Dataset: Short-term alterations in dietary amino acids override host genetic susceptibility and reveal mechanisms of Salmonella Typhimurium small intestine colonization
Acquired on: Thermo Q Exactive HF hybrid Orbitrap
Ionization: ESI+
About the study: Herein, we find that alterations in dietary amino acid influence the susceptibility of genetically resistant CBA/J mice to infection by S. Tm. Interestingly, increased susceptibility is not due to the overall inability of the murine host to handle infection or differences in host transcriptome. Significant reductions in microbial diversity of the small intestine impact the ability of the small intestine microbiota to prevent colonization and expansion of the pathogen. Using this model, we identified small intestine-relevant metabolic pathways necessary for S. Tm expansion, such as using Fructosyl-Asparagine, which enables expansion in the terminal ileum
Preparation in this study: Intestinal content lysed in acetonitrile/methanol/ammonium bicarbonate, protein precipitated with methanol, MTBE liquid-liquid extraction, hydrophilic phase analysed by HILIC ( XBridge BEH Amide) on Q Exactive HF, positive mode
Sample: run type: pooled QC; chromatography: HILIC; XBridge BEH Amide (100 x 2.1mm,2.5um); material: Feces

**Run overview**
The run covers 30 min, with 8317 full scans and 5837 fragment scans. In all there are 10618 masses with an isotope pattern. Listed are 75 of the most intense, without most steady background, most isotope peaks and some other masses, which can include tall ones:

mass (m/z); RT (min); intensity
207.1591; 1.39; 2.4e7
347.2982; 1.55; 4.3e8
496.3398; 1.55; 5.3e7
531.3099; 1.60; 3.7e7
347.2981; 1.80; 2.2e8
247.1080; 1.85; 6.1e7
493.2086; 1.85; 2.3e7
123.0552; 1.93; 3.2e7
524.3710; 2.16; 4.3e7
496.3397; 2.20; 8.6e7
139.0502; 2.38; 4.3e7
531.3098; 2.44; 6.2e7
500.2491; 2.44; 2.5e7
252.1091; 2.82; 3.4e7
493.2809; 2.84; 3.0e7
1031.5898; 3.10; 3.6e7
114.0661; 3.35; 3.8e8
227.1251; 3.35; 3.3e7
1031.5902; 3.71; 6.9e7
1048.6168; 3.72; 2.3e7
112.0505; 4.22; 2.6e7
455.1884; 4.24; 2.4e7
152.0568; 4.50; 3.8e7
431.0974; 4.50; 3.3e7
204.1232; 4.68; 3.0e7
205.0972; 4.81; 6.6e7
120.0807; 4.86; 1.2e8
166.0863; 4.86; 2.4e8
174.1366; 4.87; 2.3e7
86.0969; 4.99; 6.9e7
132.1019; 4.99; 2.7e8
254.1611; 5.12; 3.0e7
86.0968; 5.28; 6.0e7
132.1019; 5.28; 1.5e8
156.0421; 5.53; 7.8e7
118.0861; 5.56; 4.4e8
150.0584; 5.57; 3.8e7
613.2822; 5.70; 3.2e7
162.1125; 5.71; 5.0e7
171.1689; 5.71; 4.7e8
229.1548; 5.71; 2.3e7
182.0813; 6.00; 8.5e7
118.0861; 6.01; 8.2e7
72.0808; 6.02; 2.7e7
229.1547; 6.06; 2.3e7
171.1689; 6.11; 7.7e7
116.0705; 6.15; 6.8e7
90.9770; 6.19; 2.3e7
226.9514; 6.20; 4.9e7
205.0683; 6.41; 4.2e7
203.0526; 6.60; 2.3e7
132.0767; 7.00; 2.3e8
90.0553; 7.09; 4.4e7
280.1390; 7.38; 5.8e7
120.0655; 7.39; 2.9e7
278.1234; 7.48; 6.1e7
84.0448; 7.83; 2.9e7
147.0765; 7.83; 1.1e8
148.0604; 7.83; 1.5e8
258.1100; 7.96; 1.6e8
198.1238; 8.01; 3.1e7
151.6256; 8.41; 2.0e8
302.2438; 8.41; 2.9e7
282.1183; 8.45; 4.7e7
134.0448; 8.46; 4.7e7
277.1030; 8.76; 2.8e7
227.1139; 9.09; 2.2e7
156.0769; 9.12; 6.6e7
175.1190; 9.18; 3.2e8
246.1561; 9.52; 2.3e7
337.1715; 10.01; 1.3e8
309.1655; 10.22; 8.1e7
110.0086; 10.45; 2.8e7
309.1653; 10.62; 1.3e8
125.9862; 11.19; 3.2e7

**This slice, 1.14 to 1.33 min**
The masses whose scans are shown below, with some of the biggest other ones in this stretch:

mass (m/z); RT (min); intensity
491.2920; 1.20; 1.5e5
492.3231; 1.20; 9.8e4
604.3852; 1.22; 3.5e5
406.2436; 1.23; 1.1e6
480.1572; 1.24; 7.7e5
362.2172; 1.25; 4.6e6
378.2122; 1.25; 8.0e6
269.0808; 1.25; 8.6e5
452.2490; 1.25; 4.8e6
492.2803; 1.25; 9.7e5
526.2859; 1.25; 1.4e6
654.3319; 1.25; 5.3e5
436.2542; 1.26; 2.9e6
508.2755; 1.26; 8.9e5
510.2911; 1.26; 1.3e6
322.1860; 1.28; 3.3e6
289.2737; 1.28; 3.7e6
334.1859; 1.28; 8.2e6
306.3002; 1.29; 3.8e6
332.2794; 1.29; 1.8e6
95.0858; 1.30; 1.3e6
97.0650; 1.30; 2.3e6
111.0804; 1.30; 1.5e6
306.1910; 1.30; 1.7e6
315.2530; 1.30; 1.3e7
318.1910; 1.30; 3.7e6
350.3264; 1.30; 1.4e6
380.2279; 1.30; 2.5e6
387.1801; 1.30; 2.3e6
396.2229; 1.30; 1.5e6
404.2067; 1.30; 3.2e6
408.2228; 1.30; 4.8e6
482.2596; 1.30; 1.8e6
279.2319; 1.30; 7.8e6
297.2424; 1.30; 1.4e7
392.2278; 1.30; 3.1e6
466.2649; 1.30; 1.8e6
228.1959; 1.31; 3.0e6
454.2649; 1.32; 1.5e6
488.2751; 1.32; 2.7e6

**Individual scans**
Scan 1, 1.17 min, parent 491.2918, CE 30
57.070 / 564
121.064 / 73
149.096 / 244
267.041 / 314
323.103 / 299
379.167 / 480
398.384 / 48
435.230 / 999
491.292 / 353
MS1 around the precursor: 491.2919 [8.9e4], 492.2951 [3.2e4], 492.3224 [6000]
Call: Likely formula C28H43O5P ([M+H]+, ion C28H44O5P+). Confidence 0.97.
Fragment ions:
57.070 = C4H9+
121.064 = C8H9O+
149.096 = C10H13O+
267.041 = C12H12O5P+
379.167 = C20H28O5P+
435.230 = C24H36O5P+ loss of C4H8
491.292 = precursor

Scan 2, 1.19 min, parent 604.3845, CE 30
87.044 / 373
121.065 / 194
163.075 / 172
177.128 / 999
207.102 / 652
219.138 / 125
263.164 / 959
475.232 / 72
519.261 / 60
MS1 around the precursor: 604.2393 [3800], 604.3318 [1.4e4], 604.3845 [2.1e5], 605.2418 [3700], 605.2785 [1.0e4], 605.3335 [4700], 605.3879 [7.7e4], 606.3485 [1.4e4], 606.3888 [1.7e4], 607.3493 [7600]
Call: The ion is C34H54NO8+. Confidence 0.98. Likely class: Benzene and substituted derivatives.
Fragment ions:
87.044 = C4H7O2+
121.065 = C8H9O+
163.075 = C10H11O2+
177.128 = C12H17O+
207.102 = C12H15O3+
219.138 = C14H19O2+
263.164 = C16H23O3+
475.232 = C26H35O8+

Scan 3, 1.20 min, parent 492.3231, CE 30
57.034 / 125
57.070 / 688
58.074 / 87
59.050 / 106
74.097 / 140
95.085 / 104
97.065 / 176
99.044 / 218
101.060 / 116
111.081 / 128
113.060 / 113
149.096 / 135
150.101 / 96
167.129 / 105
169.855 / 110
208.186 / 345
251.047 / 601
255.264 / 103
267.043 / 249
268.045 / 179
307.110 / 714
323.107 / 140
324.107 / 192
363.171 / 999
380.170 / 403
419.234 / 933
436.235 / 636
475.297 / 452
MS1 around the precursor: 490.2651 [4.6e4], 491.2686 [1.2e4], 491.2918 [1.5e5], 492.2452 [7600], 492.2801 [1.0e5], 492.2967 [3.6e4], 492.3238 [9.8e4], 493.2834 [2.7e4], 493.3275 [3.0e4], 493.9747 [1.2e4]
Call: Ion formula probably C28H47NO4P+. This scan alone may not settle the call. Confidence 0.70. The spectrum may be mixed.
Fragment ions:
57.034 = C3H5O+
57.070 = C4H9+
59.050 = C3H7O+
74.097 = C4H12N+
95.085 = C7H11+
97.065 = C6H9O+
111.081 = C7H11O+
149.096 = C10H13O+
251.047 = C12H12O4P+
307.110 = C16H20O4P+
363.171 = C20H28O4P+
419.234 = C24H36O4P+ loss of C4H11N
475.297 = C28H44O4P+ loss of NH3

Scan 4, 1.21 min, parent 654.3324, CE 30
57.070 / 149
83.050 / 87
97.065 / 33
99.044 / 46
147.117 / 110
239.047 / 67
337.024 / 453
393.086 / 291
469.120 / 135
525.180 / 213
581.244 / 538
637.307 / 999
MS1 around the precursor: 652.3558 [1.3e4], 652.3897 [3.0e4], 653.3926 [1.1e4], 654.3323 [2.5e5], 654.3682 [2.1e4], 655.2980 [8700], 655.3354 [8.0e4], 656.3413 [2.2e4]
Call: Tentatively CC(C)(C)c1ccc(OP2(=O)OCC3(CO2)COP(=O)(Oc2ccc(C(C)(C)C)cc2C(C)(C)C)OC3)c(C(C)(C)C)c1 (C33H50O8P2, [M+NH4]+). Confidence 0.65. Likely class: Organic phosphoric acids and derivatives.
Fragment ions:
57.070 = C4H9+
83.050 = C5H7O+
99.044 = C5H7O2+
147.117 = C11H15+
239.047 = C11H12O4P+
337.024 = C11H15O8P2+
393.086 = C15H23O8P2+
525.180 = C25H35O8P2+
581.244 = C29H43O8P2+ loss of C4H11N
637.307 = C33H51O8P2+ loss of NH3
Possible structures for C33H50O8P2 [M+NH4]+ (probability):
0.65 CC(C)(C)c1ccc(OP2(=O)OCC3(CO2)COP(=O)(Oc2ccc(C(C)(C)C)cc2C(C)(C)C)OC3)c(C(C)(C)C)c1
0.35 none of these

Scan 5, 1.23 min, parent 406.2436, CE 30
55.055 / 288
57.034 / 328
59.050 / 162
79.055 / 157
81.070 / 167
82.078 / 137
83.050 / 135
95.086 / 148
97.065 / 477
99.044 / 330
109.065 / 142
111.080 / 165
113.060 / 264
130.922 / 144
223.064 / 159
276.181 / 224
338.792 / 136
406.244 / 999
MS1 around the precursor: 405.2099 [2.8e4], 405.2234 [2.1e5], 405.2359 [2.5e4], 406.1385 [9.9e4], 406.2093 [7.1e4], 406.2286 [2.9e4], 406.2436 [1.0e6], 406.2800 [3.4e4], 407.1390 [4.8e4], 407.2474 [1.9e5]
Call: Ion formula probably C19H36NO8+. Confidence 0.67.
Fragment ions:
55.055 = C4H7+
57.034 = C3H5O+
59.050 = C3H7O+
79.055 = C6H7+
81.070 = C6H9+
83.050 = C5H7O+
95.086 = C7H11+
97.065 = C6H9O+
99.044 = C5H7O2+
109.065 = C7H9O+
111.080 = C7H11O+
113.060 = C6H9O2+
276.181 = C13H26NO5+
406.244 = precursor

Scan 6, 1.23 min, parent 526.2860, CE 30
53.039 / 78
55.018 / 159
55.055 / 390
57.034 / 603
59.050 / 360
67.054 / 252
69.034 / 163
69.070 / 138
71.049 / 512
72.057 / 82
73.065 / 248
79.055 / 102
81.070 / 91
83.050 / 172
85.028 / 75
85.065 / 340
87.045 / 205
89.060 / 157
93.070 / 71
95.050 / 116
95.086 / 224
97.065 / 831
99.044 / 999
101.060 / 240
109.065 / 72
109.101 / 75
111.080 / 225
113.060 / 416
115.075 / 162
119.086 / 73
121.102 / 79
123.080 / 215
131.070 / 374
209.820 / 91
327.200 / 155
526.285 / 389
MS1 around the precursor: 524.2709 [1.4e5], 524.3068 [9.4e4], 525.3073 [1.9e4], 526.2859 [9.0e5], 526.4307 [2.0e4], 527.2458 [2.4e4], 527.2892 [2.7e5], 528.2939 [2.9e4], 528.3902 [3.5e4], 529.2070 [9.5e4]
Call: Ion formula probably C23H44NO12+. Confidence 0.56.
Fragment ions:
53.039 = C4H5+
55.018 = C3H3O+
55.055 = C4H7+
57.034 = C3H5O+
59.050 = C3H7O+
67.054 = C5H7+
69.034 = C4H5O+
69.070 = C5H9+
71.049 = C4H7O+
73.065 = C4H9O+
79.055 = C6H7+
81.070 = C6H9+
83.050 = C5H7O+
85.028 = C4H5O2+
85.065 = C5H9O+
87.045 = C4H7O2+
89.060 = C4H9O2+
93.070 = C7H9+
95.050 = C6H7O+
95.086 = C7H11+
97.065 = C6H9O+
99.044 = C5H7O2+
101.060 = C5H9O2+
109.065 = C7H9O+
109.101 = C8H13+
111.080 = C7H11O+
113.060 = C6H9O2+
115.075 = C6H11O2+
119.086 = C9H11+
121.102 = C9H13+
123.080 = C8H11O+
131.070 = C6H11O3+
526.285 = precursor

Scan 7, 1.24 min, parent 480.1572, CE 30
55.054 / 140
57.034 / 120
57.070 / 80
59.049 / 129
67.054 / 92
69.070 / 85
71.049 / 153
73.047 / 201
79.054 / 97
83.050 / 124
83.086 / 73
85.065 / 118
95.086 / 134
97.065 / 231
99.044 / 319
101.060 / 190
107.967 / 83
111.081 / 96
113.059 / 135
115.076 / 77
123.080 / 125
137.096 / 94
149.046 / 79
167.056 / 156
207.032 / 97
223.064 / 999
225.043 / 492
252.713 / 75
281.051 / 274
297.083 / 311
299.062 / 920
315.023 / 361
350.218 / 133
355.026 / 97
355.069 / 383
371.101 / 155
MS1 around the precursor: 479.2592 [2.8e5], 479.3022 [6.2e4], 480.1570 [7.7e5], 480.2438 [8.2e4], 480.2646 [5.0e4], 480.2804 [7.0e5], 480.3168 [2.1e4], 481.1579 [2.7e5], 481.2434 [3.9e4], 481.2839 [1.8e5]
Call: Small ions: 149.046 C6H5N4O+, 137.096 C9H13O+, 123.080 C8H11O+, 115.076 C6H11O2+, 113.059 C6H9O2+, 111.081 C7H11O+, 101.060 C5H9O2+, 99.044 C5H7O2+, 97.065 C6H9O+, 95.086 C7H11+, 85.065 C5H9O+, 83.050 C5H7O+, 79.054 C6H7+, 71.049 C4H7O+, 69.070 C5H9+, 67.054 C5H7+, 59.049 C3H7O+, 57.070 C4H9+, 57.034 C3H5O+, 55.054 C4H7+. The spectrum may be mixed.

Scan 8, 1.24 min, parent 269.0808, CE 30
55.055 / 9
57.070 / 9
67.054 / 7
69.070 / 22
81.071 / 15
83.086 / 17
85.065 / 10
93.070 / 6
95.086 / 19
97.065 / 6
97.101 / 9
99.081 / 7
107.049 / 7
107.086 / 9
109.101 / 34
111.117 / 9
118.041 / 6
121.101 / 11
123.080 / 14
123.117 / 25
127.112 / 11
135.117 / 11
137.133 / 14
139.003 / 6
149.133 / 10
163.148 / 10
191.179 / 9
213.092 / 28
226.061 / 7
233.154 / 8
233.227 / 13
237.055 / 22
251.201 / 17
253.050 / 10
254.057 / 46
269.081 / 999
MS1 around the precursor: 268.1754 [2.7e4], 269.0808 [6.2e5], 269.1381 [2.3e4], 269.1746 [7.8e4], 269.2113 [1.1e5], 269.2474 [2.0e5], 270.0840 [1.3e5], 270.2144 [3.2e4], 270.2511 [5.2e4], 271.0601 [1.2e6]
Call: The ion is C16H13O4+.

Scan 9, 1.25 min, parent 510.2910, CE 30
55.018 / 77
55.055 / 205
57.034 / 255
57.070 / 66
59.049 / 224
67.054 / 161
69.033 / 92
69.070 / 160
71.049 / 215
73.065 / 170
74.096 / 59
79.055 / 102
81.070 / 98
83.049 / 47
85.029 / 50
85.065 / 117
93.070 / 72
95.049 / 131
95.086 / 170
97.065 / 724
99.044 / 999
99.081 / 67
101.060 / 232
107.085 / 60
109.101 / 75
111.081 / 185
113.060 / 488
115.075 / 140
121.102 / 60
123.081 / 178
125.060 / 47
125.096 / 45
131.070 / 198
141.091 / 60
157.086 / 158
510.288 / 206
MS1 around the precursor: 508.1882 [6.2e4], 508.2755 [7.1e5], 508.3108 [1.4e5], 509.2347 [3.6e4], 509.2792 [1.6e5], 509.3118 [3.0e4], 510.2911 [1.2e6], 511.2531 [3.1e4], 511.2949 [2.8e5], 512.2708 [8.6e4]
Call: The ion is best explained as C23H44NO11+.
Fragment ions:
55.018 = C3H3O+
55.055 = C4H7+
57.034 = C3H5O+
57.070 = C4H9+
59.049 = C3H7O+
67.054 = C5H7+
69.033 = C4H5O+
69.070 = C5H9+
71.049 = C4H7O+
73.065 = C4H9O+
79.055 = C6H7+
81.070 = C6H9+
83.049 = C5H7O+
85.029 = C4H5O2+
85.065 = C5H9O+
93.070 = C7H9+
95.049 = C6H7O+
95.086 = C7H11+
97.065 = C6H9O+
99.044 = C5H7O2+
99.081 = C6H11O+
101.060 = C5H9O2+
107.085 = C8H11+
109.101 = C8H13+
111.081 = C7H11O+
113.060 = C6H9O2+
115.075 = C6H11O2+
121.102 = C9H13+
123.081 = C8H11O+
125.060 = C7H9O2+
125.096 = C8H13O+
131.070 = C6H11O3+
141.091 = C8H13O2+
157.086 = C8H13O3+
510.288 = precursor

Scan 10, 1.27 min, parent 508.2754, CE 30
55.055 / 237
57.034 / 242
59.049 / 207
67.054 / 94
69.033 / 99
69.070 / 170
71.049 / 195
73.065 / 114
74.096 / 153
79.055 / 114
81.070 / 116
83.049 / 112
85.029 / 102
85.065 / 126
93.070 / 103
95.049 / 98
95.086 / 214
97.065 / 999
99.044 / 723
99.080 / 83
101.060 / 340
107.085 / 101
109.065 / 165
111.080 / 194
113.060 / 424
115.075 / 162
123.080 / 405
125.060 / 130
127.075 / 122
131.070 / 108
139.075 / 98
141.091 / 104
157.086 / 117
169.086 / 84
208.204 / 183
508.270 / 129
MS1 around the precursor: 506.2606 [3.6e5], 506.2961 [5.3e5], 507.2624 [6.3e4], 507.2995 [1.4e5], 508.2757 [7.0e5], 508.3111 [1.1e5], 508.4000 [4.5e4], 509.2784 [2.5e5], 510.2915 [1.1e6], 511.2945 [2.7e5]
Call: Ion formula probably C23H42NO11+. Confidence 0.56.
Fragment ions:
55.055 = C4H7+
57.034 = C3H5O+
59.049 = C3H7O+
67.054 = C5H7+
69.033 = C4H5O+
69.070 = C5H9+
71.049 = C4H7O+
73.065 = C4H9O+
79.055 = C6H7+
81.070 = C6H9+
83.049 = C5H7O+
85.029 = C4H5O2+
85.065 = C5H9O+
93.070 = C7H9+
95.049 = C6H7O+
95.086 = C7H11+
97.065 = C6H9O+
99.044 = C5H7O2+
99.080 = C6H11O+
101.060 = C5H9O2+
107.085 = C8H11+
109.065 = C7H9O+
111.080 = C7H11O+
113.060 = C6H9O2+
115.075 = C6H11O2+
123.080 = C8H11O+
125.060 = C7H9O2+
127.075 = C7H11O2+
131.070 = C6H11O3+
139.075 = C8H11O2+
141.091 = C8H13O2+
157.086 = C8H13O3+
169.086 = C9H13O3+
508.270 = precursor

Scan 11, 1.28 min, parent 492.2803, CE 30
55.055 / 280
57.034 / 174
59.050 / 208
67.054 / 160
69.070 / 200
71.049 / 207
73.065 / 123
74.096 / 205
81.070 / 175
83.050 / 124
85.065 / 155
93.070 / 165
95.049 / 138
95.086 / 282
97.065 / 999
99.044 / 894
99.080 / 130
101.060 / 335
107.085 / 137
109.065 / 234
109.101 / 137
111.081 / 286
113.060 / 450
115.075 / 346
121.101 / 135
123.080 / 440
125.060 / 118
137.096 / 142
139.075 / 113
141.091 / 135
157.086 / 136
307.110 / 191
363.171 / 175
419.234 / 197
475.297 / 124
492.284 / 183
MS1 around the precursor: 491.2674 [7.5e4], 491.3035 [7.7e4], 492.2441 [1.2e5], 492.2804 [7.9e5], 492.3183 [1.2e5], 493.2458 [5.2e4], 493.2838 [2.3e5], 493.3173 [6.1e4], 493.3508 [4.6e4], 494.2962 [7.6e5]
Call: Formula only (level 4): ion C23H42NO10+; adduct uncertain.
Fragment ions:
55.055 = C4H7+
57.034 = C3H5O+
59.050 = C3H7O+
67.054 = C5H7+
69.070 = C5H9+
71.049 = C4H7O+
73.065 = C4H9O+
81.070 = C6H9+
83.050 = C5H7O+
85.065 = C5H9O+
93.070 = C7H9+
95.049 = C6H7O+
95.086 = C7H11+
97.065 = C6H9O+
99.044 = C5H7O2+
99.080 = C6H11O+
101.060 = C5H9O2+
107.085 = C8H11+
109.065 = C7H9O+
109.101 = C8H13+
111.081 = C7H11O+
113.060 = C6H9O2+
115.075 = C6H11O2+
121.101 = C9H13+
123.080 = C8H11O+
125.060 = C7H9O2+
137.096 = C9H13O+
139.075 = C8H11O2+
141.091 = C8H13O2+
157.086 = C8H13O3+
492.284 = precursor

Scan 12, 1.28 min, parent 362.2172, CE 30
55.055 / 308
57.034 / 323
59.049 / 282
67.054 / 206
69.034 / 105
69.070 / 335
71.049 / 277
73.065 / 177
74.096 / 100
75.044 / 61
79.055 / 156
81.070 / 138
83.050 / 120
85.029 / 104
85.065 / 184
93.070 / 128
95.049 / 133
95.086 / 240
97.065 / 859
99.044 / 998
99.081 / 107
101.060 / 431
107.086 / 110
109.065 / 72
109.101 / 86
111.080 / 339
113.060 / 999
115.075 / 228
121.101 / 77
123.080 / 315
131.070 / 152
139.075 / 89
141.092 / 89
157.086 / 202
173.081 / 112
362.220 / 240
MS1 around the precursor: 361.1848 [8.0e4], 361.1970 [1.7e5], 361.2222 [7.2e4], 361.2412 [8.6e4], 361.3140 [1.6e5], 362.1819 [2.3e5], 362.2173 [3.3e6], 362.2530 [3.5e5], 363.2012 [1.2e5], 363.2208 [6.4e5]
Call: The ion is C17H32NO7+. Confidence 0.98.
Fragment ions:
55.055 = C4H7+
57.034 = C3H5O+
59.049 = C3H7O+
67.054 = C5H7+
69.034 = C4H5O+
69.070 = C5H9+
71.049 = C4H7O+
73.065 = C4H9O+
75.044 = C3H7O2+
79.055 = C6H7+
81.070 = C6H9+
83.050 = C5H7O+
85.029 = C4H5O2+
85.065 = C5H9O+
93.070 = C7H9+
95.049 = C6H7O+
95.086 = C7H11+
97.065 = C6H9O+
99.044 = C5H7O2+
99.081 = C6H11O+
101.060 = C5H9O2+
107.086 = C8H11+
109.065 = C7H9O+
109.101 = C8H13+
111.080 = C7H11O+
113.060 = C6H9O2+
115.075 = C6H11O2+
121.101 = C9H13+
123.080 = C8H11O+
131.070 = C6H11O3+
139.075 = C8H11O2+
141.092 = C8H13O2+
157.086 = C8H13O3+
173.081 = C8H13O4+
362.220 = precursor

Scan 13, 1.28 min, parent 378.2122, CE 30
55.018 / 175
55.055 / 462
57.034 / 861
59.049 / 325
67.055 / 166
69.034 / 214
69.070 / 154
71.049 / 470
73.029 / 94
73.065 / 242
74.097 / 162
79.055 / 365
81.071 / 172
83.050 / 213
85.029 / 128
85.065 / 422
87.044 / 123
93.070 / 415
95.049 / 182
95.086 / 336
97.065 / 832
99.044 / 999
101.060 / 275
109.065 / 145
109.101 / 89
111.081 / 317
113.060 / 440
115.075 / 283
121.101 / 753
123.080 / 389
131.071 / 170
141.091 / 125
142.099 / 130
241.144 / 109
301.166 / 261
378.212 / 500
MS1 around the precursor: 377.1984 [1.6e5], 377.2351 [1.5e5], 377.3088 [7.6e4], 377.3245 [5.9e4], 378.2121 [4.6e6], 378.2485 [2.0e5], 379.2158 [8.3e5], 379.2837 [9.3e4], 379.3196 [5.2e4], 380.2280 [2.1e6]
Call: The ion is C17H32NO8+. Confidence 0.91.
Fragment ions:
55.018 = C3H3O+
55.055 = C4H7+
57.034 = C3H5O+
59.049 = C3H7O+
67.055 = C5H7+
69.034 = C4H5O+
69.070 = C5H9+
71.049 = C4H7O+
73.029 = C3H5O2+
73.065 = C4H9O+
79.055 = C6H7+
81.071 = C6H9+
83.050 = C5H7O+
85.029 = C4H5O2+
85.065 = C5H9O+
87.044 = C4H7O2+
93.070 = C7H9+
95.049 = C6H7O+
95.086 = C7H11+
97.065 = C6H9O+
99.044 = C5H7O2+
101.060 = C5H9O2+
109.065 = C7H9O+
109.101 = C8H13+
111.081 = C7H11O+
113.060 = C6H9O2+
115.075 = C6H11O2+
121.101 = C9H13+
123.080 = C8H11O+
131.071 = C6H11O3+
141.091 = C8H13O2+
241.144 = C13H21O4+
301.166 = C15H25O6+ loss of C2H7NO2
378.212 = precursor
Possible structures for C17H28O8 [M+NH4]+ (probability):
0.23 C(OCC(COCC1CO1)(COCC1CO1)COCC1CO1)C1CO1
0.77 none of these

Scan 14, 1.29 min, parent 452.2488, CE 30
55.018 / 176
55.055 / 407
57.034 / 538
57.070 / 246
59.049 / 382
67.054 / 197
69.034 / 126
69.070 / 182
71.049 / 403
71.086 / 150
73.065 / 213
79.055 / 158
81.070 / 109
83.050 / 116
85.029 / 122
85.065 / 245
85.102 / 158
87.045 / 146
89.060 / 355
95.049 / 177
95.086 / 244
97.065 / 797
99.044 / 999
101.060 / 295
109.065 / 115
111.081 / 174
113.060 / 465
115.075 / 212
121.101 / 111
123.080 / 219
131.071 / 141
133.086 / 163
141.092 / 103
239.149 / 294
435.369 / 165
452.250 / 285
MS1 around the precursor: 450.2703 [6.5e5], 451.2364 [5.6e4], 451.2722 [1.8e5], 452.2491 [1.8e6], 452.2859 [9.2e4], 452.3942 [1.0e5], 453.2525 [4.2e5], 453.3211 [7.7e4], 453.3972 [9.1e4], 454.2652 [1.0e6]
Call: Ion formula probably C20H38NO10+. Another ion of the same compound would help confirm this. Confidence 0.84.
Fragment ions:
55.018 = C3H3O+
55.055 = C4H7+
57.034 = C3H5O+
57.070 = C4H9+
59.049 = C3H7O+
67.054 = C5H7+
69.034 = C4H5O+
69.070 = C5H9+
71.049 = C4H7O+
71.086 = C5H11+
73.065 = C4H9O+
79.055 = C6H7+
81.070 = C6H9+
83.050 = C5H7O+
85.029 = C4H5O2+
85.065 = C5H9O+
85.102 = C6H13+
87.045 = C4H7O2+
89.060 = C4H9O2+
95.049 = C6H7O+
95.086 = C7H11+
97.065 = C6H9O+
99.044 = C5H7O2+
101.060 = C5H9O2+
109.065 = C7H9O+
111.081 = C7H11O+
113.060 = C6H9O2+
115.075 = C6H11O2+
121.101 = C9H13+
123.080 = C8H11O+
131.071 = C6H11O3+
133.086 = C6H13O3+
141.092 = C8H13O2+
239.149 = C10H23O6+
452.250 = precursor

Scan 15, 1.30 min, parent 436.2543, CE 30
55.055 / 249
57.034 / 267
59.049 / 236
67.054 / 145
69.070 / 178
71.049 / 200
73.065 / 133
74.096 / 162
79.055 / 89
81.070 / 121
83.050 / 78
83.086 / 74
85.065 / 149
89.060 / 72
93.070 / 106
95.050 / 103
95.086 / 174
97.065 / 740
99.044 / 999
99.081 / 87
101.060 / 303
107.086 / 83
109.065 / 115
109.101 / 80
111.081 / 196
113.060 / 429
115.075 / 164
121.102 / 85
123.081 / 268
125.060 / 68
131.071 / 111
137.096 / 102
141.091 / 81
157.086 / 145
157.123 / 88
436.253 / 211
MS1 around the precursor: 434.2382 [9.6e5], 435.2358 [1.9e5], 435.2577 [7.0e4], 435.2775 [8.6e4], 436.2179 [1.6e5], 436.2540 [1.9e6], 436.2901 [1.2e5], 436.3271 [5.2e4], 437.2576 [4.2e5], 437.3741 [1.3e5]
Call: Likely formula C20H34O9 ([M+NH4]+, ion C20H38NO9+). Confidence 0.84.
Fragment ions:
55.055 = C4H7+
57.034 = C3H5O+
59.049 = C3H7O+
67.054 = C5H7+
69.070 = C5H9+
71.049 = C4H7O+
73.065 = C4H9O+
79.055 = C6H7+
81.070 = C6H9+
83.050 = C5H7O+
83.086 = C6H11+
85.065 = C5H9O+
89.060 = C4H9O2+
93.070 = C7H9+
95.050 = C6H7O+
95.086 = C7H11+
97.065 = C6H9O+
99.044 = C5H7O2+
99.081 = C6H11O+
101.060 = C5H9O2+
107.086 = C8H11+
109.065 = C7H9O+
109.101 = C8H13+
111.081 = C7H11O+
113.060 = C6H9O2+
115.075 = C6H11O2+
121.102 = C9H13+
123.081 = C8H11O+
125.060 = C7H9O2+
131.071 = C6H11O3+
137.096 = C9H13O+
141.091 = C8H13O2+
157.086 = C8H13O3+
157.123 = C9H17O2+
436.253 = precursor

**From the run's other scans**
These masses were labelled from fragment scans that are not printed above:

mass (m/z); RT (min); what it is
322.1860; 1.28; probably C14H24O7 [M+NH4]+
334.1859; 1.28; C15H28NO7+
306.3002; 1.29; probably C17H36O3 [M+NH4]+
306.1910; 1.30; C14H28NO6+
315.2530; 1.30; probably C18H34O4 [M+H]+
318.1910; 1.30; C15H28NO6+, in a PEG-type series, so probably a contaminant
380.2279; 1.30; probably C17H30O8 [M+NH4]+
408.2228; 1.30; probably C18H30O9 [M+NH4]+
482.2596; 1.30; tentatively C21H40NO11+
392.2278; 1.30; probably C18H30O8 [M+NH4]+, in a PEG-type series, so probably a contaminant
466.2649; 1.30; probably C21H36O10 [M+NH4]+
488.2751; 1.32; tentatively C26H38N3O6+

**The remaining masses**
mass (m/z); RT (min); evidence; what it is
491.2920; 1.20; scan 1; probably C28H43O5P [M+H]+
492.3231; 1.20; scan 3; tentatively C28H47NO4P+ (the spectrum may be mixed)
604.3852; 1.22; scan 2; C34H54NO8+
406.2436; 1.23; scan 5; tentatively C19H36NO8+, in a PEG-type series, so probably a contaminant
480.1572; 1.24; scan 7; no label
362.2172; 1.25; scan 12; C17H32NO7+, in a PEG-type series, so probably a contaminant
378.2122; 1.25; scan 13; C17H32NO8+
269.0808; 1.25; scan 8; probably C16H13O4+
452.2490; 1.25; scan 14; tentatively C20H38NO10+
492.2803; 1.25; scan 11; C23H42NO10+
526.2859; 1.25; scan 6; tentatively C23H44NO12+
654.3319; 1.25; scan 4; tentatively CC(C)(C)c1ccc(OP2(=O)OCC3(CO2)COP(=O)(Oc2ccc(C(C)(C)C)cc2C(C)(C)C)OC3)c(C(C)(C)C)c1, C33H50O8P2 [M+NH4]+, usually a lab contaminant
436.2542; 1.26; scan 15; probably C20H34O9 [M+NH4]+, in a PEG-type series, so probably a contaminant
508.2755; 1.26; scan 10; tentatively C23H42NO11+
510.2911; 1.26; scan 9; C23H44NO11+
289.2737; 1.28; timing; probably [M+H]+ of the molecule that gives 306.3002 (C17H36O3)
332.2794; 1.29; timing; probably [M+NH4]+ of the molecule that gives 315.2530 (C18H34O4)
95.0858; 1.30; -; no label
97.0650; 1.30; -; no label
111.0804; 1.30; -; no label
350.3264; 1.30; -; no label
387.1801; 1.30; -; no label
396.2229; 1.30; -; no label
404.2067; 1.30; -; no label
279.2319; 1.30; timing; probably [M+H-2H2O]+ of the molecule that gives 315.2530 (C18H34O4)
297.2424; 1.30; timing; probably [M+H-H2O]+ of the molecule that gives 315.2530 (C18H34O4)
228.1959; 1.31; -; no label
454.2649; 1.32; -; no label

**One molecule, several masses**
- At 1.29 min, 2 masses probably come from one molecule, C17H36O3: 306.3002 [M+NH4]+ and 289.2737 [M+H]+.
- At 1.30 min, 4 masses probably come from one molecule, C18H34O4: 315.2530 [M+H]+, 332.2794 [M+NH4]+, 297.2424 [M+H-H2O]+ and 279.2319 [M+H-2H2O]+.